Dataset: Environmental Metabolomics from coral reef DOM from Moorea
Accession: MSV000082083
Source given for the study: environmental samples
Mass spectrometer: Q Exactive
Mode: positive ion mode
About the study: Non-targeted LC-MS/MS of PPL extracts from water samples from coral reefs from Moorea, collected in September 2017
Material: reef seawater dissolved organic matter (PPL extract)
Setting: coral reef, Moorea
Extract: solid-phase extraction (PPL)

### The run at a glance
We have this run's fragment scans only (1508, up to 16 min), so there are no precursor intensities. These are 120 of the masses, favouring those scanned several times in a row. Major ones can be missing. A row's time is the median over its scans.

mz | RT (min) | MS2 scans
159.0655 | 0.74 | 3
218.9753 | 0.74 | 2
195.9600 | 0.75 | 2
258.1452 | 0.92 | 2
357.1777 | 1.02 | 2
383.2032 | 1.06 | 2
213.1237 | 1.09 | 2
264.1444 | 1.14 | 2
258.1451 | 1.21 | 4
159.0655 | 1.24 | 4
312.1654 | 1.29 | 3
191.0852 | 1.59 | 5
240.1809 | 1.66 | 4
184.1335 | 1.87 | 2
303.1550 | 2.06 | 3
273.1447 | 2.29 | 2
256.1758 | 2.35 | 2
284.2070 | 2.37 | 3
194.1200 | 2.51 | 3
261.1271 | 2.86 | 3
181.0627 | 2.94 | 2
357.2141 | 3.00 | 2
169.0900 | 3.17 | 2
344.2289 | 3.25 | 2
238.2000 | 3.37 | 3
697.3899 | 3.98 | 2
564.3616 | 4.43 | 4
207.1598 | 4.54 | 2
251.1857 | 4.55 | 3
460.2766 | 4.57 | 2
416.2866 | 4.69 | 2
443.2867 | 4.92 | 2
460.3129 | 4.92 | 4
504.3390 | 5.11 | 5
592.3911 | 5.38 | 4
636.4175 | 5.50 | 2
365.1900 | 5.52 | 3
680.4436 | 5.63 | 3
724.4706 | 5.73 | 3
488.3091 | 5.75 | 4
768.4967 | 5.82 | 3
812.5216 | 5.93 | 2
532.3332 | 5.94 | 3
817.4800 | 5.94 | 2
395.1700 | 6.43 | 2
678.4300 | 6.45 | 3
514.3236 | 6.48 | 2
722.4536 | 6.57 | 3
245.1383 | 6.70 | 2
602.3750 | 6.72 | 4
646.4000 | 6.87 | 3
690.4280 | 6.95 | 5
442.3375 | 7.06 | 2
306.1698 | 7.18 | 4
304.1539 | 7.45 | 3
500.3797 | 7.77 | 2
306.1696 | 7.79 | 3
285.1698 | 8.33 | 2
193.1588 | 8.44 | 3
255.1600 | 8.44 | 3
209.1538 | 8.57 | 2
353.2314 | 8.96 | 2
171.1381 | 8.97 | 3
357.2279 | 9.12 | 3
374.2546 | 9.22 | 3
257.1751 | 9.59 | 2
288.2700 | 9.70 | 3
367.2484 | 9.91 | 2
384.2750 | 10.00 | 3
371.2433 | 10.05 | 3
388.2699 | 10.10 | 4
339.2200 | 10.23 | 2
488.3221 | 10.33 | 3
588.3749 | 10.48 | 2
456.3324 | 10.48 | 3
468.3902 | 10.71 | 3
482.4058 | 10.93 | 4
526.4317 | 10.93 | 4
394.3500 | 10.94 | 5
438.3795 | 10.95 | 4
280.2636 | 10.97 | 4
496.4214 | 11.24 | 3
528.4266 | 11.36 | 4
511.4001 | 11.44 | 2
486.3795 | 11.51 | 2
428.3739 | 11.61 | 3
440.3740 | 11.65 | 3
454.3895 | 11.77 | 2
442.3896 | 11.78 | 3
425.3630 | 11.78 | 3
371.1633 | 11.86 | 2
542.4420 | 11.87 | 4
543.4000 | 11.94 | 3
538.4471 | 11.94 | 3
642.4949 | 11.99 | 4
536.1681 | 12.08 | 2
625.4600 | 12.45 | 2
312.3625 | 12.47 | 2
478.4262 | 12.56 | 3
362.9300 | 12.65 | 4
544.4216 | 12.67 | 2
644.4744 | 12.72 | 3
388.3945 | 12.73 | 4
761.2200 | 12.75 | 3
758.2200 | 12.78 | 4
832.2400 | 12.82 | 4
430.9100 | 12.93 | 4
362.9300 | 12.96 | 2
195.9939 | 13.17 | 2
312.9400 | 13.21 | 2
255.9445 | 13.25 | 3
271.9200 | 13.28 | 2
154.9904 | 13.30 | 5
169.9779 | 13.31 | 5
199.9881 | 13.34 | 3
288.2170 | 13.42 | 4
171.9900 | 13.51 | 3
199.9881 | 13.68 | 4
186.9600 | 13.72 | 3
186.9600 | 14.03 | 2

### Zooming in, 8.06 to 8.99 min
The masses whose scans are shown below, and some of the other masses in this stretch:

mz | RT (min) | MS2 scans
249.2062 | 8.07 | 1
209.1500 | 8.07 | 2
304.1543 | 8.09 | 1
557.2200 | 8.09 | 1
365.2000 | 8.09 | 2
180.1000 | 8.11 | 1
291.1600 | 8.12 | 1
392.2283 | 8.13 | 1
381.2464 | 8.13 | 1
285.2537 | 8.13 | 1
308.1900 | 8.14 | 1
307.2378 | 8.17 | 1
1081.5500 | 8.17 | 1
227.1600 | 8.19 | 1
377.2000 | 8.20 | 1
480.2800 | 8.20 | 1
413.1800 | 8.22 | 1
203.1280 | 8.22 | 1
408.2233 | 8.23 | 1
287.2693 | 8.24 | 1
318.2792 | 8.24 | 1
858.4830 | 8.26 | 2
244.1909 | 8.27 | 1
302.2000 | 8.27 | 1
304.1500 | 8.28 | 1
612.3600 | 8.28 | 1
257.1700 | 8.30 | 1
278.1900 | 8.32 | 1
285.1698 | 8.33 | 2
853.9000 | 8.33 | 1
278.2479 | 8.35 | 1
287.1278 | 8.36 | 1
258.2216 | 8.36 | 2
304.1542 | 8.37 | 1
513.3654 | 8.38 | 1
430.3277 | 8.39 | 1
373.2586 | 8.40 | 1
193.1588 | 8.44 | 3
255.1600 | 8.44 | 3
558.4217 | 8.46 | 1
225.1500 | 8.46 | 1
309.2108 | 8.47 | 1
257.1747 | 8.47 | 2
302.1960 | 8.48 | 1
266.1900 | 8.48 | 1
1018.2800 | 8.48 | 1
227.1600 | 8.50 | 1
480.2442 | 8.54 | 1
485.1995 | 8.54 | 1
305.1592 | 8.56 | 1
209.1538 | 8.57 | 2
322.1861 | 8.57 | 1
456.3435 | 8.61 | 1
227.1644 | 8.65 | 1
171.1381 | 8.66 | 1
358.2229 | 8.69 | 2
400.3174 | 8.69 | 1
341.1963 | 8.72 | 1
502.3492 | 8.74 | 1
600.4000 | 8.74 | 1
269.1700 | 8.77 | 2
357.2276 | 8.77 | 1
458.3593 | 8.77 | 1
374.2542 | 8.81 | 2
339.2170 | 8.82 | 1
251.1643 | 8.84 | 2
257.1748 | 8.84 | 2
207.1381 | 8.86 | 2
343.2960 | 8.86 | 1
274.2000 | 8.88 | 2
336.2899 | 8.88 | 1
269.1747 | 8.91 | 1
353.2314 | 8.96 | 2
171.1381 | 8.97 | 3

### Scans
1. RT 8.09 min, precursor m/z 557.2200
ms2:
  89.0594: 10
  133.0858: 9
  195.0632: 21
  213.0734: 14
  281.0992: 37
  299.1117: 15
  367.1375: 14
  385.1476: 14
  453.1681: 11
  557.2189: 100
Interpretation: [M+Na]+ of C24H38O13, probably CC(O)CC(=O)OC(C)CC(=O)OC(C)CC(=O)OC(C)CC(=O)OC(C)CC(=O)OC(C)CC(=O)O. Estimated probability 0.77. Likely class: Carboxylic acids and derivatives.
Ranked candidates for C24H38O13 [M+Na]+:
CC(O)CC(=O)OC(C)CC(=O)OC(C)CC(=O)OC(C)CC(=O)OC(C)CC(=O)OC(C)CC(=O)O, p=77%
something else, p=23%
Peak assignments:
89.0594 C4H9O2+
133.0858 C6H13O3+ (piece *C(C)OC(=O)CC(C)O)
195.0632 C8H12NaO4+
213.0734 C8H14NaO5+
281.0992 C12H18NaO6+
367.1375 C16H24NaO8+ (C8H14O5 lost)
385.1476 C16H26NaO9+ (C8H12O4 lost)
557.2189 C24H38NaO13+ (precursor)

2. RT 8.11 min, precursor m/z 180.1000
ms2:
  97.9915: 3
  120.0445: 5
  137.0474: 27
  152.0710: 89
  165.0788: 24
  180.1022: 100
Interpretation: Ion C10H14NO2+, likely [M+H]+ of C10H13NO2; structure open. Estimated probability 0.89.
Peak assignments:
120.0445 C7H6NO+ (C3H8O lost)
137.0474 C7H7NO2+•
152.0710 C8H10NO2+ (C2H4 lost)
165.0788 C9H11NO2+•
180.1022 C10H14NO2+ (precursor)

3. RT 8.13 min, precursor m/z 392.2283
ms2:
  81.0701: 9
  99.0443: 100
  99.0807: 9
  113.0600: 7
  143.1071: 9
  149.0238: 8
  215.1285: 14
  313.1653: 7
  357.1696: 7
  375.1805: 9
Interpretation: Tentative composition C18H34NO8+. Estimated probability 0.81.
Peak assignments:
81.0701 C6H9+
99.0443 C5H7O2+
99.0807 C6H11O+
113.0600 C6H9O2+
143.1071 C8H15O2+
149.0238 C8H5O3+
215.1285 C11H19O4+ (C7H15NO4 lost)
313.1653 C16H25O6+

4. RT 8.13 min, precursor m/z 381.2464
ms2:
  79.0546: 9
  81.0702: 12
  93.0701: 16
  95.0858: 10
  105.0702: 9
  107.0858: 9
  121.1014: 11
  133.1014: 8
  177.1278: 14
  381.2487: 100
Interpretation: Ranked ion formulas (unconfirmed): C22H37O3S+ 0.57. Under C22H37O3S+: peaks explained: 177.1278 C12H17O+, 133.1014 C10H13+, 121.1014 C9H13+, 107.0858 C8H11+, 105.0702 C8H9+, 95.0858 C7H11+, 93.0701 C7H9+, 81.0702 C6H9+, 79.0546 C6H7+.

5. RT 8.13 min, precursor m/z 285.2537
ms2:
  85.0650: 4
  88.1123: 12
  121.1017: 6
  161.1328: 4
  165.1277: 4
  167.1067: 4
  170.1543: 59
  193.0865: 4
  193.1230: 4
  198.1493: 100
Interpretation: Tentatively N,N'-dipentylhexanediamide, CCCCCNC(=O)CCCCC(=O)NCCCCC (C16H32N2O2, [M+H]+). Estimated probability 0.55. Likely class: Fatty Acyls.
Ranked candidates for C16H32N2O2 [M+H]+:
N,N'-dipentylhexanediamide, CCCCCNC(=O)CCCCC(=O)NCCCCC, p=55%
N,N'-bis(3-methylbutyl)hexanediamide, CC(C)CCNC(=O)CCCCC(=O)NCCC(C)C, p=6%
something else, p=39%
Peak assignments:
85.0650 C5H9O+
88.1123 C5H14N+ (C11H19NO2 lost)
121.1017 C9H13+
170.1543 C10H20NO+ (C6H13NO lost)
198.1493 C11H20NO2+ (C5H13N lost)

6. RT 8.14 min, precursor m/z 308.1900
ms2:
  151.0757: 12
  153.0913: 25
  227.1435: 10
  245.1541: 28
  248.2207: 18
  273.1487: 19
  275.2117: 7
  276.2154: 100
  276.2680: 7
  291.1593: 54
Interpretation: Not annotated.

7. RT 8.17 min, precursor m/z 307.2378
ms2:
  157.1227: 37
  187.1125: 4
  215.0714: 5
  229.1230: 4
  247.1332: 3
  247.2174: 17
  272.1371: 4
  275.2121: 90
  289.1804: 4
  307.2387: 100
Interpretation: Losses from the precursor: CH4O to 275.2121, C2H4O2 to 247.2174. Low-mass fragments fit 157.1227 C9H17O2+. Ranked ion formulas (unconfirmed): C18H31N2O2+ 0.09.

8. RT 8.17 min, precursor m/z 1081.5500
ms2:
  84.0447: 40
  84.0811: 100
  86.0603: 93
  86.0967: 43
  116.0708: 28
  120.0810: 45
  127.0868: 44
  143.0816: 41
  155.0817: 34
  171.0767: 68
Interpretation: Low-mass fragments fit 171.0767 C7H11N2O3+, 155.0817 C7H11N2O2+, 143.0816 C6H11N2O2+, 127.0868 C6H11N2O+, 120.0810 C8H10N+, 116.0708 C5H10NO2+, 86.0967 C5H12N+, 86.0603 C4H8NO+, 84.0811 C5H10N+, 84.0447 C4H6NO+. Commonly read as 120.0810 (phenylalanine immonium), 86.0967 (leucine or isoleucine immonium), 84.0811 (lysine or pipecolate immonium), though other structures fit.

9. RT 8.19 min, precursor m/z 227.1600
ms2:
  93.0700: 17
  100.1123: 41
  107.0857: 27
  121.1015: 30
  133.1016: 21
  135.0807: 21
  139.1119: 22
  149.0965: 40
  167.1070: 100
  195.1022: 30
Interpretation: Not annotated.

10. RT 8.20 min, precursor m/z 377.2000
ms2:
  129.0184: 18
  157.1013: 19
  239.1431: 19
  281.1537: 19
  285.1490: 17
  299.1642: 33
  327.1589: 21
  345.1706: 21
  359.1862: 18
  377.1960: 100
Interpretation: Low-mass fragments fit 157.1013 C12H13+, 129.0184 C5H5O4+.

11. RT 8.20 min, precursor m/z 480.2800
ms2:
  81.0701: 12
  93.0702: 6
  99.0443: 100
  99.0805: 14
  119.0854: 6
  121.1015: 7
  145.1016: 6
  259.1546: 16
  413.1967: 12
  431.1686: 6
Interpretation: Ion C22H42NO10+, likely [M+NH4]+ of C22H38O10; structure open. A better scan would help confirm this. Estimated probability 0.85.
Peak assignments:
81.0701 C6H9+
93.0702 C7H9+
99.0443 C5H7O2+
99.0805 C6H11O+
119.0854 C9H11+
121.1015 C9H13+
145.1016 C11H13+
259.1546 C13H23O5+

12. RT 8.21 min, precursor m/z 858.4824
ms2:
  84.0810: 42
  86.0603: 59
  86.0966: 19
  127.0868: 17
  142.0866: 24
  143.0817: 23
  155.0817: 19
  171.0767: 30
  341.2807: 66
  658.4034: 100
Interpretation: Low-mass fragments fit 171.0767 C7H11N2O3+, 155.0817 C7H11N2O2+, 143.0817 C6H11N2O2+, 142.0866 C7H12NO2+, 127.0868 C6H11N2O+, 86.0966 C5H12N+, 86.0603 C4H8NO+, 84.0810 C5H10N+. Commonly read as 86.0966 (leucine or isoleucine immonium), 84.0810 (lysine or pipecolate immonium), though other structures fit.

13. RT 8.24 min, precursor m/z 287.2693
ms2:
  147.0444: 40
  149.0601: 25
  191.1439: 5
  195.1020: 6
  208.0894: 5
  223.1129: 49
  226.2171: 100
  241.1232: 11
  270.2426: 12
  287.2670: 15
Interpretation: Ion C16H35N2O2+, likely [M+H]+ of C16H34N2O2; structure open.

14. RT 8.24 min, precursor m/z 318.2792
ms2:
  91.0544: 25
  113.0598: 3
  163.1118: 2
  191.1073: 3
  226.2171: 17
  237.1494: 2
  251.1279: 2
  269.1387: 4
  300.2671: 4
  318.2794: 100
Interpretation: The ion is C21H36NO+. A better scan would help confirm this. Estimated probability 0.98.
Peak assignments:
91.0544 C7H7+
163.1118 C11H15O+ (C10H21N lost)
226.2171 C14H28NO+ (C7H8 lost)
318.2794 C21H36NO+ (precursor)

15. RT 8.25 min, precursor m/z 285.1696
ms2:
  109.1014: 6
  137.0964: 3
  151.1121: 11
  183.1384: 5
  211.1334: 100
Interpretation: Ion C15H25O5+, likely [M+H]+ of C15H24O5; structure open. Estimated probability 0.80.
Peak assignments:
109.1014 C8H13+ (C7H12O5 lost)
151.1121 C10H15O+ (C5H10O4 lost)
183.1384 C11H19O2+ (C4H6O3 lost)
211.1334 C12H19O3+ (C3H6O2 lost)

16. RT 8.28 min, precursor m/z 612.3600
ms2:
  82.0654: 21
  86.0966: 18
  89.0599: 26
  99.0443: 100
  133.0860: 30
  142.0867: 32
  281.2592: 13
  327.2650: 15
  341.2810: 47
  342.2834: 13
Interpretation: Tentative composition C28H54NO13+. Estimated probability 0.83. Likely class: Carboxylic acids and derivatives.
Ranked candidates for C28H53NO13 [M+H]+:
C=CC(=O)OCCOCCOCCOCCOCCOCCOCCOCCOCCOCCNC(=O)OC(C)(C)C, p=16%
something else, p=84%
Peak assignments:
82.0654 C5H8N+
86.0966 C5H12N+
89.0599 C4H9O2+
99.0443 C5H7O2+
133.0860 C6H13O3+
142.0867 C7H12NO2+

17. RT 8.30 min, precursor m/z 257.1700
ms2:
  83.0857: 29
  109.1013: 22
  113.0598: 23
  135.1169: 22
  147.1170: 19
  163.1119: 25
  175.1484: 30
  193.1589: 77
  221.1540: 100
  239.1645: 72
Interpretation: Low-mass fragments fit 135.1169 C10H15+, 109.1013 C8H13+, 83.0857 C6H11+.

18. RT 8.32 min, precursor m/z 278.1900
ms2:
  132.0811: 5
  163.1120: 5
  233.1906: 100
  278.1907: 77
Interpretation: Low-mass fragments fit 132.0811 C9H10N+.

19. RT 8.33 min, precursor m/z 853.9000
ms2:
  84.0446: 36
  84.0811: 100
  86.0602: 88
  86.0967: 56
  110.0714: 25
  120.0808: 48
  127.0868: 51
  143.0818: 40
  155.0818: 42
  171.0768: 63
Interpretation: Low-mass fragments fit 171.0768 C7H11N2O3+, 155.0818 C7H11N2O2+, 143.0818 C6H11N2O2+, 127.0868 C6H11N2O+, 120.0808 C8H10N+, 110.0714 C5H8N3+, 86.0967 C5H12N+, 86.0602 C4H8NO+, 84.0811 C5H10N+, 84.0446 C4H6NO+. Commonly read as 120.0808 (phenylalanine immonium), 110.0714 (histidine immonium), 86.0967 (leucine or isoleucine immonium), though other structures fit.

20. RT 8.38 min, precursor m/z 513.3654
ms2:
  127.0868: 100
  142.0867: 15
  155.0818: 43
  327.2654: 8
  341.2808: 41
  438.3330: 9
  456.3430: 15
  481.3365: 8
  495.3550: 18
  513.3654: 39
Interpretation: Ion C26H49N4O6+, likely [M+H]+ of C26H48N4O6; structure open. Estimated probability 0.74.
Peak assignments:
127.0868 C6H11N2O+
142.0867 C7H12NO2+
155.0818 C7H11N2O2+
327.2654 C18H35N2O3+ (C8H14N2O3 lost)
341.2808 C19H37N2O3+ (C7H12N2O3 lost)
438.3330 C24H44N3O4+ (C2H5NO2 lost)
456.3430 C24H46N3O5+ (C2H3NO lost)
495.3550 C26H47N4O5+ (H2O lost)
513.3654 C26H49N4O6+ (precursor)

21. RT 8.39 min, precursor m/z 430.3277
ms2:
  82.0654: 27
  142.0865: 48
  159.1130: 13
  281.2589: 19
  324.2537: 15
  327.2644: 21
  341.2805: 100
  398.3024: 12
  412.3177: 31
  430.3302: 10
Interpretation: Ion C22H44N3O5+, likely [M+H]+ of C22H43N3O5; structure open. Estimated probability 0.97. Likely class: Carboxylic acids and derivatives.
Peak assignments:
82.0654 C5H8N+
142.0865 C7H12NO2+
159.1130 C7H15N2O2+
281.2589 C17H33N2O+ (C5H11NO4 lost)
324.2537 C19H34NO3+ (C3H10N2O2 lost)
327.2644 C18H35N2O3+ (C4H9NO2 lost)
341.2805 C19H37N2O3+ (C3H7NO2 lost)
398.3024 C21H40N3O4+ (CH4O lost)
412.3177 C22H42N3O4+ (H2O lost)
430.3302 C22H44N3O5+ (precursor)

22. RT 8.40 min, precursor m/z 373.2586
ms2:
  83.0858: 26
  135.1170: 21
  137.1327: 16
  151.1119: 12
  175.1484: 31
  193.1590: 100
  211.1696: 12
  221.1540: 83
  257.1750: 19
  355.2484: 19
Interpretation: Ion C20H37O6+, likely [M+H]+ of C20H36O6; structure open. Estimated probability 0.87.
Peak assignments:
83.0858 C6H11+
135.1170 C10H15+
137.1327 C10H17+
151.1119 C10H15O+
175.1484 C13H19+
193.1590 C13H21O+ (C7H16O5 lost)
211.1696 C13H23O2+ (C7H14O4 lost)
257.1750 C14H25O4+ (C6H12O2 lost)
355.2484 C20H35O5+ (H2O lost)

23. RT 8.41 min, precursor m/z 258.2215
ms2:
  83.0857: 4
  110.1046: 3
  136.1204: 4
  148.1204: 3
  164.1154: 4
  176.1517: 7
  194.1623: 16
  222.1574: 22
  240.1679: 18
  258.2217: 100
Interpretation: Low-mass fragments fit 83.0857 C6H11+.

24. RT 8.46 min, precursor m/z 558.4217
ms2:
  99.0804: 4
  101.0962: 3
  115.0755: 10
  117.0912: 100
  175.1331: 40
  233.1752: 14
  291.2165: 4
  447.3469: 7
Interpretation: Tentatively PPG (9), CC(O)COC(C)COC(C)COC(C)COC(C)COC(C)COC(C)COC(C)COC(C)CO (C27H56O10, [M+NH4]+). Estimated probability 0.67. Likely class: Organooxygen compounds.
Ranked candidates for C27H56O10 [M+NH4]+:
PPG (9), CC(O)COC(C)COC(C)COC(C)COC(C)COC(C)COC(C)COC(C)COC(C)CO, p=67%
something else, p=33%
Peak assignments:
99.0804 C6H11O+
115.0755 C6H11O2+
117.0912 C6H13O2+
175.1331 C9H19O3+
233.1752 C12H25O4+

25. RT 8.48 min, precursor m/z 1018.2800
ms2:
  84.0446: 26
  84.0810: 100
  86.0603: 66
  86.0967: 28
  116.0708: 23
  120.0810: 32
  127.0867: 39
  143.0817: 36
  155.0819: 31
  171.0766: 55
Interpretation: Low-mass fragments fit 171.0766 C7H11N2O3+, 155.0819 C7H11N2O2+, 143.0817 C6H11N2O2+, 127.0867 C6H11N2O+, 120.0810 C8H10N+, 116.0708 C5H10NO2+, 86.0967 C5H12N+, 86.0603 C4H8NO+, 84.0810 C5H10N+, 84.0446 C4H6NO+. Commonly read as 120.0810 (phenylalanine immonium), 86.0967 (leucine or isoleucine immonium), 84.0810 (lysine or pipecolate immonium), though other structures fit.

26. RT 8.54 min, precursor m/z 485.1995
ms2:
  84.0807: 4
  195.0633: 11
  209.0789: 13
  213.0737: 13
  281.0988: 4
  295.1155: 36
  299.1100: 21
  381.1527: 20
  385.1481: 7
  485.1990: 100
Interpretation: Low-mass fragments fit 84.0807 C5H10N+.

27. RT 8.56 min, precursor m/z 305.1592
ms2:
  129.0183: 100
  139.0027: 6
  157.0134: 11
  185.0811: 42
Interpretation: [M+H]+ of C14H24O7; a weak lead is 5-butoxy-3-butoxycarbonyl-3-hydroxy-5-oxopentanoic acid, CCCCOC(=O)CC(O)(CC(=O)O)C(=O)OCCCC or something close to it. Estimated probability 0.52. Likely class: Carboxylic acids and derivatives.
Ranked candidates for C14H24O7 [M+H]+:
5-butoxy-3-butoxycarbonyl-3-hydroxy-5-oxopentanoic acid, CCCCOC(=O)CC(O)(CC(=O)O)C(=O)OCCCC, p=19%
1,3-Dibutyl citrate, CCCCOC(=O)CC(O)(CC(=O)OCCCC)C(=O)O, p=19%
CCCCOC(=O)CC(O)(CC(=O)OCC)C(=O)OCC, p=3%
something else, p=59%
Peak assignments:
129.0183 C5H5O4+ (C9H20O3 lost)
157.0134 C6H5O5+
185.0811 C9H13O4+ (C5H12O3 lost)

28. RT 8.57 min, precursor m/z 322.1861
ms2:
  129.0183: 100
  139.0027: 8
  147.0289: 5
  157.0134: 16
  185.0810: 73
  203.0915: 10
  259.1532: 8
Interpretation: Comes out with scan 27, and the two masses fit one molecule, C14H24O7, as [M+H]+ there and [M+NH4]+ here. From this scan alone: [M+NH4]+ of C14H24O7; a weak lead is 1,3-Dibutyl citrate, CCCCOC(=O)CC(O)(CC(=O)OCCCC)C(=O)O or something close to it. Estimated probability 0.51. Likely class: Carboxylic acids and derivatives.
Ranked candidates for C14H24O7 [M+NH4]+:
1,3-Dibutyl citrate, CCCCOC(=O)CC(O)(CC(=O)OCCCC)C(=O)O, p=28%
5-butoxy-3-butoxycarbonyl-3-hydroxy-5-oxopentanoic acid, CCCCOC(=O)CC(O)(CC(=O)O)C(=O)OCCCC, p=9%
something else, p=63%
Peak assignments:
129.0183 C5H5O4+
147.0289 C5H7O5+ (C9H21NO2 lost)
157.0134 C6H5O5+
203.0915 C9H15O5+ (C5H13NO2 lost)

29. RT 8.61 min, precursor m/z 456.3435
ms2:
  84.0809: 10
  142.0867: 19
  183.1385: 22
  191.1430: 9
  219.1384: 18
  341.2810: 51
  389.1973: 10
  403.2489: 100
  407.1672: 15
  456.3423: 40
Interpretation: Low-mass fragments fit 142.0867 C7H12NO2+, 84.0809 C5H10N+.

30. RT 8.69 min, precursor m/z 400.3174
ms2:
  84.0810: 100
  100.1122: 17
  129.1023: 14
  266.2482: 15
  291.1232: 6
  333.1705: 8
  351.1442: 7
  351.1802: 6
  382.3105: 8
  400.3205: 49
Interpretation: Ion C21H42N3O4+, likely [M+H]+ of C21H41N3O4; structure open. Estimated probability 0.77.
Peak assignments:
84.0810 C5H10N+
100.1122 C6H14N+
129.1023 C6H13N2O+
266.2482 C17H32NO+ (C4H10N2O3 lost)
400.3205 C21H42N3O4+ (precursor)

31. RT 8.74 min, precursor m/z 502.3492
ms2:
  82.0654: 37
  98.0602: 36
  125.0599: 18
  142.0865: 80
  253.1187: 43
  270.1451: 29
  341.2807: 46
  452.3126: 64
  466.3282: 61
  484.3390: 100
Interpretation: Ion C25H48N3O7+, likely [M+H]+ of C25H47N3O7; structure open. Estimated probability 0.91. Likely class: Carboxylic acids and derivatives.
Peak assignments:
82.0654 C5H8N+
98.0602 C5H8NO+
125.0599 C7H9O2+
142.0865 C7H12NO2+
253.1187 C12H17N2O4+
270.1451 C12H20N3O4+
341.2807 C19H37N2O3+ (C6H11NO4 lost)
452.3126 C24H42N3O5+
466.3282 C25H44N3O5+ (2 H2O lost)
484.3390 C25H46N3O6+ (H2O lost)

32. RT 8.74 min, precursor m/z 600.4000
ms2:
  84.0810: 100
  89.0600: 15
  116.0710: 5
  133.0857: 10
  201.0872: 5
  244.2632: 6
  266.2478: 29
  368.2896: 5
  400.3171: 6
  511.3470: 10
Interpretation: Low-mass fragments fit 133.0857 C6H13O3+, 89.0600 C4H9O2+, 84.0810 C5H10N+. Commonly read as 84.0810 (lysine or pipecolate immonium), though other structures fit.

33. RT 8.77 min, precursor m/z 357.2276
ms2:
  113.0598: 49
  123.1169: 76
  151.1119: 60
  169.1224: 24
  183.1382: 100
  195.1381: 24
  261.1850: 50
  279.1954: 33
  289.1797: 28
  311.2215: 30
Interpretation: Ion C19H33O6+, likely [M+H]+ of C19H32O6; structure open. Estimated probability 0.90.
Peak assignments:
113.0598 C6H9O2+
123.1169 C9H15+
151.1119 C10H15O+
169.1224 C10H17O2+ (C9H16O4 lost)
183.1382 C11H19O2+ (C8H14O4 lost)
195.1381 C12H19O2+ (C7H14O4 lost)
261.1850 C17H25O2+
279.1954 C17H27O3+ (C2H6O3 lost)
289.1797 C18H25O3+
311.2215 C18H31O4+ (CH2O2 lost)

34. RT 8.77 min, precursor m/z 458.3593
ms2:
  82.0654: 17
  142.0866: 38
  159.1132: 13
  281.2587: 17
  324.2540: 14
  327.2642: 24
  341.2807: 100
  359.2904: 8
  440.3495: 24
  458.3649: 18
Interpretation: Ion C24H48N3O5+, likely [M+H]+ of C24H47N3O5; structure open. Estimated probability 0.77.
Peak assignments:
82.0654 C5H8N+
142.0866 C7H12NO2+
159.1132 C7H15N2O2+
281.2587 C17H33N2O+ (C7H15NO4 lost)
324.2540 C19H34NO3+ (C5H14N2O2 lost)
327.2642 C18H35N2O3+ (C6H13NO2 lost)
341.2807 C19H37N2O3+ (C5H11NO2 lost)
359.2904 C19H39N2O4+ (C5H9NO lost)
440.3495 C24H46N3O4+ (H2O lost)
458.3649 C24H48N3O5+ (precursor)

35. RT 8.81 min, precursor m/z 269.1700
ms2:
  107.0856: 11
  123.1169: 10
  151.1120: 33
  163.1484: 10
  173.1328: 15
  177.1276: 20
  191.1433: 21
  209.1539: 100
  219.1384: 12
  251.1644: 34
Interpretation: Low-mass fragments fit 163.1484 C12H19+, 151.1120 C10H15O+, 123.1169 C9H15+, 107.0856 C8H11+.

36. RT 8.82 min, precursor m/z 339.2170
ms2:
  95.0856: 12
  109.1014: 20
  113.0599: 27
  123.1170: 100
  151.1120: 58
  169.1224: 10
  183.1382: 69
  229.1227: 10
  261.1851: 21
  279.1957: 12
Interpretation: Appears at about the same time as scan 33, and together they fit one molecule, C19H32O6, as [M+H]+ there and [M+H-H2O]+ here. The ion is then C19H31O5+.
Peak assignments:
95.0856 C7H11+
109.1014 C8H13+
113.0599 C6H9O2+
123.1170 C9H15+
151.1120 C10H15O+ (C9H16O4 lost)
169.1224 C10H17O2+ (C9H14O3 lost)
183.1382 C11H19O2+ (C8H12O3 lost)
261.1851 C17H25O2+ (C2H6O3 lost)
279.1957 C17H27O3+ (C2H4O2 lost)

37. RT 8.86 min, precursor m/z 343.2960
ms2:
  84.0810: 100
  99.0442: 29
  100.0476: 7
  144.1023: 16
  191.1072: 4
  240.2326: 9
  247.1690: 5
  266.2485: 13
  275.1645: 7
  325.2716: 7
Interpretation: Ranked ion formulas (unconfirmed): C19H39N2O3+ 0.58. Under C19H39N2O3+: fragment formulas: 266.2485 C17H32NO+, 240.2326 C15H30NO+, 144.1023 C7H14NO2+, 99.0442 C5H7O2+, 84.0810 C5H10N+. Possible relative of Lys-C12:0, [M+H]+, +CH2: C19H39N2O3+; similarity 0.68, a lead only.

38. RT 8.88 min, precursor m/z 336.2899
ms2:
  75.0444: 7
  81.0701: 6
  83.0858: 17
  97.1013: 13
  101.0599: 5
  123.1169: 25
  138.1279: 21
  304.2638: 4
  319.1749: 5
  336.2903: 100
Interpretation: The ion is C21H38NO2+. Estimated probability 0.99.
Peak assignments:
75.0444 C3H7O2+
81.0701 C6H9+
83.0858 C6H11+
97.1013 C7H13+
101.0599 C5H9O2+
123.1169 C9H15+
138.1279 C9H16N+ (C12H22O2 lost)
304.2638 C20H34NO+ (CH4O lost)
336.2903 C21H38NO2+ (precursor)

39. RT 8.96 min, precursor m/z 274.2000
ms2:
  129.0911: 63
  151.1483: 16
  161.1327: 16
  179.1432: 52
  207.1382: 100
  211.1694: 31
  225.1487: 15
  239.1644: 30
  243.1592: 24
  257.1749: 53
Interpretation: Tentative composition C14H28NO4+. Estimated probability 0.74.
Peak assignments:
129.0911 C7H13O2+ (C7H15NO2 lost)
151.1483 C11H19+ (C3H9NO4 lost)
161.1327 C12H17+
179.1432 C12H19O+
207.1382 C13H19O2+
211.1694 C13H23O2+ (CH5NO2 lost)
225.1487 C13H21O3+
239.1644 C14H23O3+ (H2O + NH3 lost)
243.1592 C13H23O4+ (CH5N lost)
257.1749 C14H25O4+ (NH3 lost)

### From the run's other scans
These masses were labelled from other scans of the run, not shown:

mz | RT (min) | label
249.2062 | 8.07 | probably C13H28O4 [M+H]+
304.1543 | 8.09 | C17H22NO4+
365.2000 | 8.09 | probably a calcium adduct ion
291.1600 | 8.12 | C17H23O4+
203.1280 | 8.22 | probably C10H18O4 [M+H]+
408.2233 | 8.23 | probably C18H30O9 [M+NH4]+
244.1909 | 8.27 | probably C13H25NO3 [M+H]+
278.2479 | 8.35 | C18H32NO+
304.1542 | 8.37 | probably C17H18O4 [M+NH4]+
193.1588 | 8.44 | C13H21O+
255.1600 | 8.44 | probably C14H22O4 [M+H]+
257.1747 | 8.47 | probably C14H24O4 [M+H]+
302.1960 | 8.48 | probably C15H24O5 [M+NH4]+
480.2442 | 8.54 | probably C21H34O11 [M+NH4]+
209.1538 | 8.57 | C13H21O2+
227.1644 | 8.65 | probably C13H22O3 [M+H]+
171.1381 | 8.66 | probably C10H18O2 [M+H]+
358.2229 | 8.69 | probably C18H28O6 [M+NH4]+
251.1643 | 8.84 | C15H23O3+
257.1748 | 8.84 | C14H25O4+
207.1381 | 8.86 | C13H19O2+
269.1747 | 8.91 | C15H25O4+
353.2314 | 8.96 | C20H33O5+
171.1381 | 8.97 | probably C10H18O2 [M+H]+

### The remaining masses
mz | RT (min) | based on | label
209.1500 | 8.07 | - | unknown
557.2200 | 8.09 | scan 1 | likely CC(O)CC(=O)OC(C)CC(=O)OC(C)CC(=O)OC(C)CC(=O)OC(C)CC(=O)OC(C)CC(=O)O, C24H38O13 [M+Na]+, usually a lab contaminant
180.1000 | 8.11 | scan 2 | probably C10H13NO2 [M+H]+
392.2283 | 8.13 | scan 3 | tentatively C18H34NO8+
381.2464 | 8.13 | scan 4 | unknown
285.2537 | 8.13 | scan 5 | tentatively N,N'-dipentylhexanediamide, C16H32N2O2 [M+H]+, usually a lab contaminant
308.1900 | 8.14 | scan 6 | unknown
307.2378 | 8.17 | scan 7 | unknown
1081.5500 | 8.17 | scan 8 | unknown
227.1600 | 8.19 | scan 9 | unknown
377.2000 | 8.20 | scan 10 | unknown
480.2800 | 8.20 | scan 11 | probably C22H38O10 [M+NH4]+
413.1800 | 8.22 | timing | probably [M+Na]+ of the molecule that gives 408.2233 (C18H30O9)
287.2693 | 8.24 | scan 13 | probably C16H34N2O2 [M+H]+
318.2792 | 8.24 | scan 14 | probably C21H36NO+
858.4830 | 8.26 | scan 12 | unknown
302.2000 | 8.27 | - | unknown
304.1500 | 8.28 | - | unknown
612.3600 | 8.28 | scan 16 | tentatively C28H54NO13+
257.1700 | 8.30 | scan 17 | unknown
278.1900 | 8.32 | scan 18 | unknown
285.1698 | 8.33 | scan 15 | probably C15H24O5 [M+H]+
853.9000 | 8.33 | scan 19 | unknown
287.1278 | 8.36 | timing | probably [M+H]+ of the molecule that gives 304.1542 (C17H18O4)
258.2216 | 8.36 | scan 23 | unknown
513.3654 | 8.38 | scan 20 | probably C26H48N4O6 [M+H]+
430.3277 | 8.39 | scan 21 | probably C22H43N3O5 [M+H]+
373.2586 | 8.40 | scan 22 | probably C20H36O6 [M+H]+
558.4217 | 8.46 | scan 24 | tentatively PPG (9), C27H56O10 [M+NH4]+, usually a lab contaminant
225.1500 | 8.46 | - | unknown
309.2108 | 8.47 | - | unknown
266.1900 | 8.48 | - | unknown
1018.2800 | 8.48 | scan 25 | unknown
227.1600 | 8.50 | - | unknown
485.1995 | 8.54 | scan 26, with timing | probably [M+Na]+ of the molecule that gives 480.2442 (C21H34O11)
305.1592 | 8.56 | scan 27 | tentatively 5-butoxy-3-butoxycarbonyl-3-hydroxy-5-oxopentanoic acid or an isomer, C14H24O7 [M+H]+
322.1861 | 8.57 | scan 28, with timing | tentatively 1,3-Dibutyl citrate or an isomer, C14H24O7 [M+NH4]+, usually a lab contaminant, though it may just be [M+NH4]+ of the molecule that gives 305.1592 (C14H24O7)
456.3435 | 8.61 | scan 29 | unknown
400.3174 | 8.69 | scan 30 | probably C21H41N3O4 [M+H]+
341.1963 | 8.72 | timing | probably [M+H]+ of the molecule that gives 358.2229 (C18H28O6)
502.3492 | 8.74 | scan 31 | probably C25H47N3O7 [M+H]+
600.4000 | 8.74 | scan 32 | unknown
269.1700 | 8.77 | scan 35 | unknown
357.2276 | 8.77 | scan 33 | probably C19H32O6 [M+H]+
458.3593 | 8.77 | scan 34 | probably C24H47N3O5 [M+H]+
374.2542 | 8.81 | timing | probably [M+NH4]+ of the molecule that gives 357.2276 (C19H32O6)
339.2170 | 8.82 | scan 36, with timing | probably [M+H-H2O]+ of the molecule that gives 357.2276 (C19H32O6)
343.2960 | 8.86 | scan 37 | unknown
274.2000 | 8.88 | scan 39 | tentatively C14H28NO4+
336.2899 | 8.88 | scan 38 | C21H38NO2+

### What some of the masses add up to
- At 8.23 min, 2 masses probably come from one molecule, C18H30O9: 408.2233 [M+NH4]+ and 413.1800 [M+Na]+.
- At 8.37 min, 2 masses probably come from one molecule, C17H18O4: 304.1542 [M+NH4]+ and 287.1278 [M+H]+.
- At 8.54 min, 2 masses probably come from one molecule, C21H34O11: 480.2442 [M+NH4]+ and 485.1995 [M+Na]+.
- At 8.69 min, 2 masses probably come from one molecule, C18H28O6: 358.2229 [M+NH4]+ and 341.1963 [M+H]+.
- At 8.77 min, 3 masses probably come from one molecule, C19H32O6: 357.2276 [M+H]+, 374.2542 [M+NH4]+ and 339.2170 [M+H-H2O]+.